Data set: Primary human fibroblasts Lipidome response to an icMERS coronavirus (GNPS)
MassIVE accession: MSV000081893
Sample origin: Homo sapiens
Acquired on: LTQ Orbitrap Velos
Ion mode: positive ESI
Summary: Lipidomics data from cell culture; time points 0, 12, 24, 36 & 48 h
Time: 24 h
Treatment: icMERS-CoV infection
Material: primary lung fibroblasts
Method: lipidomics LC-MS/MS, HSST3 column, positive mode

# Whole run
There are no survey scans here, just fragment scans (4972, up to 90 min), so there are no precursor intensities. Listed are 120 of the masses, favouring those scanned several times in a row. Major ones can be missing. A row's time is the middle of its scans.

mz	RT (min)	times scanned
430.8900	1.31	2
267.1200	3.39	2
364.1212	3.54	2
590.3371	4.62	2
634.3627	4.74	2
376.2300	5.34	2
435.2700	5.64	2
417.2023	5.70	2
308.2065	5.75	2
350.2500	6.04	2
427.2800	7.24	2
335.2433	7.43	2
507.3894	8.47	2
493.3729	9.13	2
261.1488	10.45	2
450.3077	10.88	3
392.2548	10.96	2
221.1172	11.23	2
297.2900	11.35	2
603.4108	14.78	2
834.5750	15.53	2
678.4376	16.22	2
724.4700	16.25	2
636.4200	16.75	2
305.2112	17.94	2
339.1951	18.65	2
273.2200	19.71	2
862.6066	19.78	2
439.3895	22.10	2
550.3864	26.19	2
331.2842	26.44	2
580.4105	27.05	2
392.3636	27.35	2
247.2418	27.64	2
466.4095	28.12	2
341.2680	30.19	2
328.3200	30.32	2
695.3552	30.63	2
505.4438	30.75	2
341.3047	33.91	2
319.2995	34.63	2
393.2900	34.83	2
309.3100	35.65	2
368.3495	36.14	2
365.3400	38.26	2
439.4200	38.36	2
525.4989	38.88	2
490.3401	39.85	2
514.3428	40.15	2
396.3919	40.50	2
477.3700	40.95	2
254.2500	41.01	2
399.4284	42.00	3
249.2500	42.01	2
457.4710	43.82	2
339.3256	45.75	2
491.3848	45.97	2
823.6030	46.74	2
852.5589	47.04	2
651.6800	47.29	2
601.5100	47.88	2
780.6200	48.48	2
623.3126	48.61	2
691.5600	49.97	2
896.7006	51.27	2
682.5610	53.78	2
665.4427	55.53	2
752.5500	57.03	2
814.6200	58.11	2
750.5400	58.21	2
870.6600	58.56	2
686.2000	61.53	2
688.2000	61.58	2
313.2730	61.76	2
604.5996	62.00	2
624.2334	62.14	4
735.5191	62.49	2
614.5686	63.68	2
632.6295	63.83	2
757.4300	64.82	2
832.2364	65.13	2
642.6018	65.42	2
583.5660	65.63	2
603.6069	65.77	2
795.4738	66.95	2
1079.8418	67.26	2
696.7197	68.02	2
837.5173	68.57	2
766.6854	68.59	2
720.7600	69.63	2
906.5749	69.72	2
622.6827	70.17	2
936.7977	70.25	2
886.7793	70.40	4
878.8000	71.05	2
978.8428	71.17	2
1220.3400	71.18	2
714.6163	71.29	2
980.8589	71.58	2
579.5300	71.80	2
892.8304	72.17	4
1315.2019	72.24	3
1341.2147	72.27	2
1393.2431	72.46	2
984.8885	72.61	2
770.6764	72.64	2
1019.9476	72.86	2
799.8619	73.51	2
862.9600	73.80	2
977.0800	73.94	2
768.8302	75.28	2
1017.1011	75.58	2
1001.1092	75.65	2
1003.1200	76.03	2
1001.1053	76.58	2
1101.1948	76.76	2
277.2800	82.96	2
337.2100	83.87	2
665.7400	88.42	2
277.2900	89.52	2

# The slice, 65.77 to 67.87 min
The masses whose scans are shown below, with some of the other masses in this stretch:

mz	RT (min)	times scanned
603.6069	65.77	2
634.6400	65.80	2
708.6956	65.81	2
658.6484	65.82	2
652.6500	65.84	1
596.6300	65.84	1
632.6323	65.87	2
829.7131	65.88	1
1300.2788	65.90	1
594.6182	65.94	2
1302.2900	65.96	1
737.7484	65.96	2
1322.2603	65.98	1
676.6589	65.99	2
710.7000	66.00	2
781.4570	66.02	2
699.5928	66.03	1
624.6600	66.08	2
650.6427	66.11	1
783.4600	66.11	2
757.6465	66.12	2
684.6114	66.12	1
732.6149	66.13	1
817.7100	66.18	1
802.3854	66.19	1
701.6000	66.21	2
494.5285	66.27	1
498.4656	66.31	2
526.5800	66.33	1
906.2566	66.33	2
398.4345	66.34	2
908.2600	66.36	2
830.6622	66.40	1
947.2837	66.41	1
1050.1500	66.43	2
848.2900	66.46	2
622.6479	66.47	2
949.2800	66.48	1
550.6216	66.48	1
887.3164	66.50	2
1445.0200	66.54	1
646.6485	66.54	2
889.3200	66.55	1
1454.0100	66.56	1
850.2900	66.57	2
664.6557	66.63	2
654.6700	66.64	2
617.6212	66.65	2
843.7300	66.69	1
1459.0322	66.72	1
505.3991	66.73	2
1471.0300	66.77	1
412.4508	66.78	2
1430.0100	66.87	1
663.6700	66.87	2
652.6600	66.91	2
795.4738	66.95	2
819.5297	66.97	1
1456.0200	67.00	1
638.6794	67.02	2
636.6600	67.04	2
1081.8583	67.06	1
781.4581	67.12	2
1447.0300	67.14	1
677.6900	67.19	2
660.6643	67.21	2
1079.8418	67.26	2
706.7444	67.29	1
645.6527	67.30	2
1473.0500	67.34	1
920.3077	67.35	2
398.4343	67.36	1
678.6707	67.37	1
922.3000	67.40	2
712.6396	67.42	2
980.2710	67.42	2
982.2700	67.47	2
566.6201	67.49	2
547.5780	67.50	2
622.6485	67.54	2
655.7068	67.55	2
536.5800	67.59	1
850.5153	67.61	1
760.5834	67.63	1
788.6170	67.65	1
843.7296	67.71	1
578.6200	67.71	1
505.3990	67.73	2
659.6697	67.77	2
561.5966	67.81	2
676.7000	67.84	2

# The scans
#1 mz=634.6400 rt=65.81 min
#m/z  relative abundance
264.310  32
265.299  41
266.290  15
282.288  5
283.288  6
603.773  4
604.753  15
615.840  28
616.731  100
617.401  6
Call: Ion formula probably C42H82NO2+. What was isolated is the M+2 isotope of that ion.

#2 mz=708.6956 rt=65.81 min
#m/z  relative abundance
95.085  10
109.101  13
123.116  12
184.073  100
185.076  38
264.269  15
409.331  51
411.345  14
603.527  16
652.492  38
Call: No confident match or formula.

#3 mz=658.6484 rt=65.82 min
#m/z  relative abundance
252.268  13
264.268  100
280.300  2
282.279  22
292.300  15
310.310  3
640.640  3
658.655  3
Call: ceramide; Cer 18:1;O2/26:1; C44H85NO3; [M+H-H2O]+.
Assigned peaks: m/z 658.655 C44H84NO2+ (precursor); m/z 292.300 C20H38N+; m/z 282.279 C18H36NO+; m/z 264.268 C18H34N+; m/z 252.268 C17H34N+

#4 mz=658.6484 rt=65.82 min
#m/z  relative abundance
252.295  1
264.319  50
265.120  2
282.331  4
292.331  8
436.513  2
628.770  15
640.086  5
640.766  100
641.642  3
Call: The ion is C44H84NO2+. A better scan would help confirm this. Much of the strong signal is not assigned to this ion.

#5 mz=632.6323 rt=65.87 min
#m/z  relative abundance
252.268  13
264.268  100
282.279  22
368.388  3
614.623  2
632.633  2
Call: Cer 18:1;O2/24:0, C42H83NO3, [M+H-H2O]+; ceramide by its class-specific fragments.
Assigned peaks: m/z 632.633 C42H82NO2+ (precursor); m/z 282.279 C18H36NO+; m/z 264.268 C18H34N+; m/z 252.268 C17H34N+

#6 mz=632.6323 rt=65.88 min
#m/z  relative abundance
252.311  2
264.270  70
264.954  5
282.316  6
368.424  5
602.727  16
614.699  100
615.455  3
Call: [M+H-H2O]+ of Cer 18:1;O2/24:0, C42H83NO3 (rule-based lipid annotation). Double-bond positions are not determined.
Assigned peaks: m/z 368.424 C25H54N+; m/z 282.316 C19H40N+; m/z 264.270 C18H34N+

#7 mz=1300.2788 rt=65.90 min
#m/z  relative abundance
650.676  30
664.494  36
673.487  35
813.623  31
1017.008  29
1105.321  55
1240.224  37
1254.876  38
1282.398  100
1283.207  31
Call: Ion formula probably C84H167N2O6+. Another ion of the same compound would help confirm this. Much of the strong signal is not assigned to this ion.

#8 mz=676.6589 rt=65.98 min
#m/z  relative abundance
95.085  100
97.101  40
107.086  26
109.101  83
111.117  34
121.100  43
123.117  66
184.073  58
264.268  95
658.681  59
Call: Level 3: Cer 18:1;O2/26:1 | C44H85NO3 | [M+H]+. Double-bond positions are not determined.
Assigned peaks: m/z 264.268 C18H34N+; m/z 123.117 C9H15+; m/z 121.100 C9H13+; m/z 111.117 C8H15+; m/z 109.101 C8H13+; m/z 107.086 C8H11+; m/z 97.101 C7H13+; m/z 95.085 C7H11+

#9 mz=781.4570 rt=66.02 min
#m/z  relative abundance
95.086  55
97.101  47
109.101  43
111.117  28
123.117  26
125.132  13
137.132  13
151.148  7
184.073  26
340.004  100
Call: Small ions: 125.132 C9H17+, 111.117 C8H15+, 97.101 C7H13+.

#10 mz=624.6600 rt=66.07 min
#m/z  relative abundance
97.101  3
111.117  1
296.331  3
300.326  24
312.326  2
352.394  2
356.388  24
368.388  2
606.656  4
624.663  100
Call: Small ions: 111.117 C8H15+, 97.101 C7H13+. Ranked ion formulas (unconfirmed): C41H86NO2+, score 0.29.

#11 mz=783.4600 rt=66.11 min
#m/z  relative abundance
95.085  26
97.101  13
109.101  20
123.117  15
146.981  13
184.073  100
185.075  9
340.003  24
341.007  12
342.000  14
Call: Small ions: 97.101 C7H13+.

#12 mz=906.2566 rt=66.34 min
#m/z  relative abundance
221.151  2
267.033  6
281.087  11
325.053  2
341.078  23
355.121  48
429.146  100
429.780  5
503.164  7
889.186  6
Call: Reads as siloxane background ion. A better scan would help confirm this. Confidence 0.93.

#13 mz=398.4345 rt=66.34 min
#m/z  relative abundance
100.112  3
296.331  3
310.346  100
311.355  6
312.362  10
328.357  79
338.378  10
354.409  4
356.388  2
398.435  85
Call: Ion formula probably C26H56NO+. A better scan would help confirm this. Confidence 0.77.
Assigned peaks: m/z 398.435 C26H56NO+ (precursor); m/z 354.409 C24H52N+ (loss of C2H4O); m/z 338.378 C23H48N+ (loss of C3H8O); m/z 328.357 C21H46NO+ (loss of C5H10); m/z 312.362 C21H46N+ (loss of C5H10O); m/z 310.346 C21H44N+ (loss of C5H12O)

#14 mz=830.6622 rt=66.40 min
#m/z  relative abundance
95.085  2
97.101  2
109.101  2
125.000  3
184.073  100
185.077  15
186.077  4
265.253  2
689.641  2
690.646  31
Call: Level 3: PC 39:1 | C47H92NO8P | [M+H]+. Sum composition; the individual chains are not resolved.
Assigned peaks: m/z 184.073 C5H15NO4P+

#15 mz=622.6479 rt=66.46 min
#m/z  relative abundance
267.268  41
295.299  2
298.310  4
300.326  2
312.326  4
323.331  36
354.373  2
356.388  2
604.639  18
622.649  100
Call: Ion formula probably C41H84NO2+. Confidence 0.86.
Assigned peaks: m/z 622.649 C41H84NO2+ (precursor); m/z 604.639 C41H82NO+ (loss of H2O); m/z 356.388 C23H50NO+; m/z 354.373 C23H48NO+; m/z 323.331 C22H43O+; m/z 312.326 C20H42NO+; m/z 300.326 C19H42NO+; m/z 298.310 C19H40NO+; m/z 295.299 C20H39O+; m/z 267.268 C18H35O+

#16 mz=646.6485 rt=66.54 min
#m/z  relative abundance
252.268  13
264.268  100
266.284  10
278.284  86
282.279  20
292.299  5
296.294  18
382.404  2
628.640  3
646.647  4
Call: ceramide; Cer 43:1;O2; C43H85NO3; [M+H-H2O]+.
Assigned peaks: m/z 646.647 C43H84NO2+ (precursor); m/z 296.294 C19H38NO+; m/z 292.299 C20H38N+; m/z 282.279 C18H36NO+; m/z 278.284 C19H36N+; m/z 266.284 C18H36N+; m/z 264.268 C18H34N+; m/z 252.268 C17H34N+

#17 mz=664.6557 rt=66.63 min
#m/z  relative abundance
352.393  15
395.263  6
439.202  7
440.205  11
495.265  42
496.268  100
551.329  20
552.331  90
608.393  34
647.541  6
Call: Ion formula probably C43H86NO3+. Much of the strong signal is not assigned to this ion.

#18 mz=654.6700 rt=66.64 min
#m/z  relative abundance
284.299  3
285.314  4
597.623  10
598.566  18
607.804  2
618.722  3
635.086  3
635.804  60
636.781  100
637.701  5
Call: Reads as inorganic or metal-containing ion. Confidence 0.80.

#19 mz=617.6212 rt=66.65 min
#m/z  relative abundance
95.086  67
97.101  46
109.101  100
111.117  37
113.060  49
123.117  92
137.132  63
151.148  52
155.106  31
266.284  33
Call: Small ions: 111.117 C8H15+, 97.101 C7H13+. Ranked ion formulas (unconfirmed): C42H81O2+, score 0.44.

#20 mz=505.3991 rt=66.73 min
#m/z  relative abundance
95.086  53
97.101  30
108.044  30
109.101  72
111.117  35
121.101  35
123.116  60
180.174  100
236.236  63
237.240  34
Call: Ion formula probably C30H53N2O4+. A better scan would help confirm this. Confidence 0.74.
Assigned peaks: m/z 236.236 C16H30N+; m/z 180.174 C12H22N+; m/z 123.116 C9H15+; m/z 121.101 C9H13+; m/z 111.117 C8H15+; m/z 109.101 C8H13+; m/z 108.044 C6H6NO+; m/z 97.101 C7H13+; m/z 95.086 C7H11+

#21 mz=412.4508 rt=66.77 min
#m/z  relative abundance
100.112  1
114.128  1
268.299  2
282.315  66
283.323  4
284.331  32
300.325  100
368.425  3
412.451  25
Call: C27H58NO+; most likely C27H58NO as [M]+. No structure assigned. Confidence 0.92. Class: Organonitrogen compounds.
Assigned peaks: m/z 412.451 C27H58NO+ (precursor); m/z 300.325 C19H42NO+ (loss of C8H16); m/z 284.331 C19H42N+ (loss of C8H16O); m/z 282.315 C19H40N+ (loss of C8H18O)

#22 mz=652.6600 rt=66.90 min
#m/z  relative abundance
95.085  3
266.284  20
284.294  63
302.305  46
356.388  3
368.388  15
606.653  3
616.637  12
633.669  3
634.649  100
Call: Lipid Cer 42:0;O2 (C42H85NO3, [M+H]+), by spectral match. Only the total of carbons and double bonds is known. Belongs to ceramide.
Assigned peaks: m/z 634.649 C42H84NO2+ (loss of H2O); m/z 616.637 C42H82NO+ (loss of 2 H2O); m/z 368.388 C24H50NO+; m/z 302.305 C18H40NO2+; m/z 284.294 C18H38NO+; m/z 266.284 C18H36N+; m/z 95.085 C7H11+

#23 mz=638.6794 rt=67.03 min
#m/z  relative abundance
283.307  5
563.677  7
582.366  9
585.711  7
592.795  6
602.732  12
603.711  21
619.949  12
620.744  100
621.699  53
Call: Ion formula probably C42H88NO2+. A better scan would help confirm this.

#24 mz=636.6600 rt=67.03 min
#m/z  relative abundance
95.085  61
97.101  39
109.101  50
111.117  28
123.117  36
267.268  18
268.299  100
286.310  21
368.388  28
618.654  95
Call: C42H86NO2+; most likely C42H85NO2 as [M+H]+. No structure assigned. Confidence 0.95.
Assigned peaks: m/z 618.654 C42H84NO+ (loss of H2O); m/z 368.388 C24H50NO+; m/z 286.310 C18H40NO+; m/z 268.299 C18H38N+; m/z 267.268 C18H35O+; m/z 123.117 C9H15+; m/z 111.117 C8H15+; m/z 109.101 C8H13+; m/z 97.101 C7H13+; m/z 95.085 C7H11+
Possible structures for C42H85NO2 [M+H]+ (probability): N-(1-hydroxyoctadecan-2-yl)tetracosanamide, CCCCCCCCCCCCCCCCCCCCCCCC(=O)NC(CO)CCCCCCCCCCCCCCCC 0.13; N-[(2S,3R)-3-hydroxyoctadecan-2-yl]tetracosanamide, CCCCCCCCCCCCCCCCCCCCCCCC(=O)NC(C)C(O)CCCCCCCCCCCCCCC 0.04; not listed 0.83

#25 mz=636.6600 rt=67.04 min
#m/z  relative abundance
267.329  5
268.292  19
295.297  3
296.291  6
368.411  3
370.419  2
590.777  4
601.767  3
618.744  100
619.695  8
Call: Ion formula probably C42H86NO2+. A better scan would help confirm this.

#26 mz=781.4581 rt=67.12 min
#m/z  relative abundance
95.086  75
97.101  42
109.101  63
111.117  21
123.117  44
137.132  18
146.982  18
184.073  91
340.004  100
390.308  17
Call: Small ions: 111.117 C8H15+, 109.101 C8H13+, 97.101 C7H13+, 95.086 C7H11+.

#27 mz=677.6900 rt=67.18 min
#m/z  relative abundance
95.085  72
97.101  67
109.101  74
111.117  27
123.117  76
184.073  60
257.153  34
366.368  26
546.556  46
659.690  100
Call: Small ions: 111.117 C8H15+, 109.101 C8H13+, 97.101 C7H13+.

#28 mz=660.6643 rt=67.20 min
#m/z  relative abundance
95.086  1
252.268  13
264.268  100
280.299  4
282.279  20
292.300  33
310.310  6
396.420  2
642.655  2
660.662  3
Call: ceramide; Cer 44:1;O2; C44H87NO3; [M+H-H2O]+. Sum composition; the individual chains are not resolved.
Assigned peaks: m/z 660.662 C44H86NO2+ (precursor); m/z 310.310 C20H40NO+; m/z 292.300 C20H38N+; m/z 282.279 C18H36NO+; m/z 264.268 C18H34N+; m/z 252.268 C17H34N+

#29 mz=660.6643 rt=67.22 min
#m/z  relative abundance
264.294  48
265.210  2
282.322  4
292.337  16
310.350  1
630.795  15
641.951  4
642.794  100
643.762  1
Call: Reads as inorganic or metal-containing ion. Confidence 0.80.

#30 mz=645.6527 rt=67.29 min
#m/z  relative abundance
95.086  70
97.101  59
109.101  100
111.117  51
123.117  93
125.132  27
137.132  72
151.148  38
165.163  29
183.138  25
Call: Ion formula probably C44H85O2+. Confidence 0.64.
Assigned peaks: m/z 183.138 C11H19O2+; m/z 165.163 C12H21+; m/z 151.148 C11H19+; m/z 137.132 C10H17+; m/z 125.132 C9H17+; m/z 123.117 C9H15+; m/z 111.117 C8H15+; m/z 109.101 C8H13+; m/z 97.101 C7H13+; m/z 95.086 C7H11+

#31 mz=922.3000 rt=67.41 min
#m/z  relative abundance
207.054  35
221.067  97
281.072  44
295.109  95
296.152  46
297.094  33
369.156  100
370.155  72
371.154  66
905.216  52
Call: Reads as siloxane background ion. A better scan would help confirm this. Confidence 0.93.

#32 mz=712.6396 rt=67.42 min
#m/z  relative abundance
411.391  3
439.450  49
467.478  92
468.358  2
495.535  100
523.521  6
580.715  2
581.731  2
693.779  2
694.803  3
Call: The ion is C43H86NO6+. Confidence 0.94. Class: Glycerolipids. A better scan would help confirm this.
Assigned peaks: m/z 467.478 C31H63O2+; m/z 439.450 C29H59O2+

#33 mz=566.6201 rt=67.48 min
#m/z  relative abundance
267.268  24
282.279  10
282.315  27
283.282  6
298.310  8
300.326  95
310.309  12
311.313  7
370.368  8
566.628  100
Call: Ranked ion formulas (unconfirmed): C38H80NO+, score 0.32.

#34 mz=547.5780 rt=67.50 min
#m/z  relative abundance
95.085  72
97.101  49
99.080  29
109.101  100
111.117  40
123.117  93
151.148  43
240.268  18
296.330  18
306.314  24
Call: Ion formula probably C38H75O+. Confidence 0.62.
Assigned peaks: m/z 151.148 C11H19+; m/z 123.117 C9H15+; m/z 111.117 C8H15+; m/z 109.101 C8H13+; m/z 99.080 C6H11O+; m/z 97.101 C7H13+; m/z 95.085 C7H11+

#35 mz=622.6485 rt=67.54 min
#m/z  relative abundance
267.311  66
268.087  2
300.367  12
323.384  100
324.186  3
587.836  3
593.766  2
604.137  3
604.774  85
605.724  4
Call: Ion formula probably C41H84NO2+. A better scan would help confirm this. Much of the strong signal is not assigned to this ion.

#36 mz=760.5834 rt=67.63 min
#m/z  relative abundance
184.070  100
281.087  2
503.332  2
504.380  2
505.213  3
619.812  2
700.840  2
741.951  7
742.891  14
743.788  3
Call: The ion is C42H83NO8P+.

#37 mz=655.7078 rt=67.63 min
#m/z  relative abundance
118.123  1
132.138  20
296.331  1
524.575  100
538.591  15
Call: Reads as inorganic or metal-containing ion. Confidence 0.80.

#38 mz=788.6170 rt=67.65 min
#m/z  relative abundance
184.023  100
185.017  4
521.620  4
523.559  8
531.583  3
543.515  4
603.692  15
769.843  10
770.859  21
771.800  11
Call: Tentatively the lipid PC 36:1 (C44H86NO8P, [M+H]+). A better scan would help confirm this. Confidence 0.69.
Assigned peaks: m/z 184.023 C7H6NO5+

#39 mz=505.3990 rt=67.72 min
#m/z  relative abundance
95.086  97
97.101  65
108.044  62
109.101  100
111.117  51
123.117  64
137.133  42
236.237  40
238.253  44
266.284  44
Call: Ion formula probably C30H53N2O4+. Confidence 0.51.
Assigned peaks: m/z 266.284 C18H36N+; m/z 238.253 C16H32N+; m/z 236.237 C16H30N+; m/z 137.133 C10H17+; m/z 123.117 C9H15+; m/z 111.117 C8H15+; m/z 109.101 C8H13+; m/z 108.044 C6H6NO+; m/z 97.101 C7H13+; m/z 95.086 C7H11+

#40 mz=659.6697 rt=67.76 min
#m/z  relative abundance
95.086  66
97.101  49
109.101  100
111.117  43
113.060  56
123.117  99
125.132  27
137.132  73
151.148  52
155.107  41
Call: Ranked ion formulas (unconfirmed): C45H87O2+, score 0.89. If C45H87O2+: fragments: 155.107 C9H15O2+, 151.148 C11H19+, 137.132 C10H17+, 125.132 C9H17+, 123.117 C9H15+, 113.060 C6H9O2+, 111.117 C8H15+, 109.101 C8H13+, 97.101 C7H13+, 95.086 C7H11+.

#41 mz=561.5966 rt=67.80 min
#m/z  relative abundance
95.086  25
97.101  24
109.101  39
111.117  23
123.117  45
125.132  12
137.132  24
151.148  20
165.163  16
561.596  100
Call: Ion formula probably C39H77O+. Confidence 0.57.
Assigned peaks: m/z 561.596 C39H77O+ (precursor); m/z 165.163 C12H21+; m/z 151.148 C11H19+; m/z 137.132 C10H17+; m/z 125.132 C9H17+; m/z 123.117 C9H15+; m/z 111.117 C8H15+; m/z 109.101 C8H13+; m/z 97.101 C7H13+; m/z 95.086 C7H11+
Possible structures for C39H76O [M+H]+ (probability): nonatriacont-30-en-2-one, CCCCCCCCC=CCCCCCCCCCCCCCCCCCCCCCCCCCCCC(C)=O 0.35; not listed 0.65

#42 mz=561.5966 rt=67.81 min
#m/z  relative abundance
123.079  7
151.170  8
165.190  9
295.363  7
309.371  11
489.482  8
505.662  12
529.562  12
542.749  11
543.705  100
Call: Ion formula probably C39H77O+. Another ion of the same compound would help confirm this.

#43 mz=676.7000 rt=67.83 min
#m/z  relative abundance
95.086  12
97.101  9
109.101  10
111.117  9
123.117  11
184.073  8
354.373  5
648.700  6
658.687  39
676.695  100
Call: Neutral losses: H2O to 658.687. Ranked ion formulas (unconfirmed): C45H90NO2+, score 0.68. If C45H90NO2+: fragment formulas: 658.687 C45H88NO+, 648.700 C44H90NO+, 354.373 C23H48NO+, 123.117 C9H15+, 111.117 C8H15+, 109.101 C8H13+, 97.101 C7H13+, 95.086 C7H11+.

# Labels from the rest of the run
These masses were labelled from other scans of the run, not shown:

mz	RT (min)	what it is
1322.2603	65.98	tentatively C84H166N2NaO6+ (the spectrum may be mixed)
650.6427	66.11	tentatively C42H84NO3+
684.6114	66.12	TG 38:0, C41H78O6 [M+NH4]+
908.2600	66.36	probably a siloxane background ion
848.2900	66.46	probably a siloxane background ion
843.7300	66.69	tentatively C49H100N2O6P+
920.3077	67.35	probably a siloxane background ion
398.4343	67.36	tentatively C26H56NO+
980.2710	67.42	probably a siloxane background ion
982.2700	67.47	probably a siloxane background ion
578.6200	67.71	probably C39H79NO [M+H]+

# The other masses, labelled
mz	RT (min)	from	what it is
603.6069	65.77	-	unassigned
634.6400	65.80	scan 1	perhaps an isotope peak of C42H82NO2+
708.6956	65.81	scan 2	unassigned
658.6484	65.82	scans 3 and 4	Cer 18:1;O2/26:1, C44H85NO3 [M+H-H2O]+
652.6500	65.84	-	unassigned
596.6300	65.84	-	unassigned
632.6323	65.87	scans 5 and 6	Cer 18:1;O2/24:0, C42H83NO3 [M+H-H2O]+
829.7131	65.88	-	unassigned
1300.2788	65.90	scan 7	tentatively C84H167N2O6+ (the spectrum may be mixed)
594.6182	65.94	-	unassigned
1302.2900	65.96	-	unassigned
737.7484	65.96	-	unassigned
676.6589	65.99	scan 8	Cer 18:1;O2/26:1, C44H85NO3 [M+H]+
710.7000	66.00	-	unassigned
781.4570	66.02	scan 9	unassigned
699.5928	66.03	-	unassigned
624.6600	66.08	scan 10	unassigned
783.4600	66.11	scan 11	unassigned
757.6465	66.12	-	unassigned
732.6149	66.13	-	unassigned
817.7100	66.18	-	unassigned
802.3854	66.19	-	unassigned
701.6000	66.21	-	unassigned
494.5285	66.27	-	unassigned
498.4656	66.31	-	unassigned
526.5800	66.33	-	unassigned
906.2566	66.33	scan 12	probably a siloxane background ion
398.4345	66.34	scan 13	tentatively C26H56NO+
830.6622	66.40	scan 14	PC 39:1, C47H92NO8P [M+H]+
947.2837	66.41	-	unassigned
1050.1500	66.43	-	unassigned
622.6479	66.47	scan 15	tentatively C41H84NO2+
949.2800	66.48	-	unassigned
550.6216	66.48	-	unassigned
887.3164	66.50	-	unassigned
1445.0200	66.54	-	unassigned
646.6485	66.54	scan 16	Cer 43:1;O2, C43H85NO3 [M+H-H2O]+
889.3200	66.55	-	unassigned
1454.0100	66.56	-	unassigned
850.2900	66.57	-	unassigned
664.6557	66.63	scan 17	tentatively C43H86NO3+ (the spectrum may be mixed)
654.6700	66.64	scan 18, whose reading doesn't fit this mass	unassigned
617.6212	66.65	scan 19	unassigned
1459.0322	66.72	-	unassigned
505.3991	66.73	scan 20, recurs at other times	tentatively C30H53N2O4+ (perhaps background, or a peak's tail)
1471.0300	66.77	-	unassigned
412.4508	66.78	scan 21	probably C27H58NO [M]+
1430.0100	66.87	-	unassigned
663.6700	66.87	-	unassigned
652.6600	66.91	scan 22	putatively Cer 42:0;O2, C42H85NO3 [M+H]+
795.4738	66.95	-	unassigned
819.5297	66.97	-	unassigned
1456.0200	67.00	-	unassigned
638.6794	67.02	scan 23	tentatively C42H88NO2+
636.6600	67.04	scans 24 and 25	probably C42H85NO2 [M+H]+
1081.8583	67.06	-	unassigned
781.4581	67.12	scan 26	unassigned
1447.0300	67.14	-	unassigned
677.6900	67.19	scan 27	unassigned
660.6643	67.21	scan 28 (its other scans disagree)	Cer 44:1;O2, C44H87NO3 [M+H-H2O]+
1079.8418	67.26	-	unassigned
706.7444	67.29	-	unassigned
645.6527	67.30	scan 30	tentatively C44H85O2+
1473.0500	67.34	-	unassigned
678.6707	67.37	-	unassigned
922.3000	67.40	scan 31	probably a siloxane background ion
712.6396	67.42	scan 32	probably C43H86NO6+
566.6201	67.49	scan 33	unassigned
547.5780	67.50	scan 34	tentatively C38H75O+
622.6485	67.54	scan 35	tentatively C41H84NO2+ (the spectrum may be mixed)
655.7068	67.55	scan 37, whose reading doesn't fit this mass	unassigned
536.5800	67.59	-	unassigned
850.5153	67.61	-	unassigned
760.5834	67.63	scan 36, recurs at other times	probably C42H83NO8P+ (perhaps background, or a peak's tail)
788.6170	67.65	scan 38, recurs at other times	tentatively PC 36:1, C44H86NO8P [M+H]+ (perhaps background, or a peak's tail)
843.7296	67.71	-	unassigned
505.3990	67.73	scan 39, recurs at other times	tentatively C30H53N2O4+ (perhaps background, or a peak's tail)
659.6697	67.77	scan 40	unassigned
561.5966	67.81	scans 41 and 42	tentatively C39H77O+
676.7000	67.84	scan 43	unassigned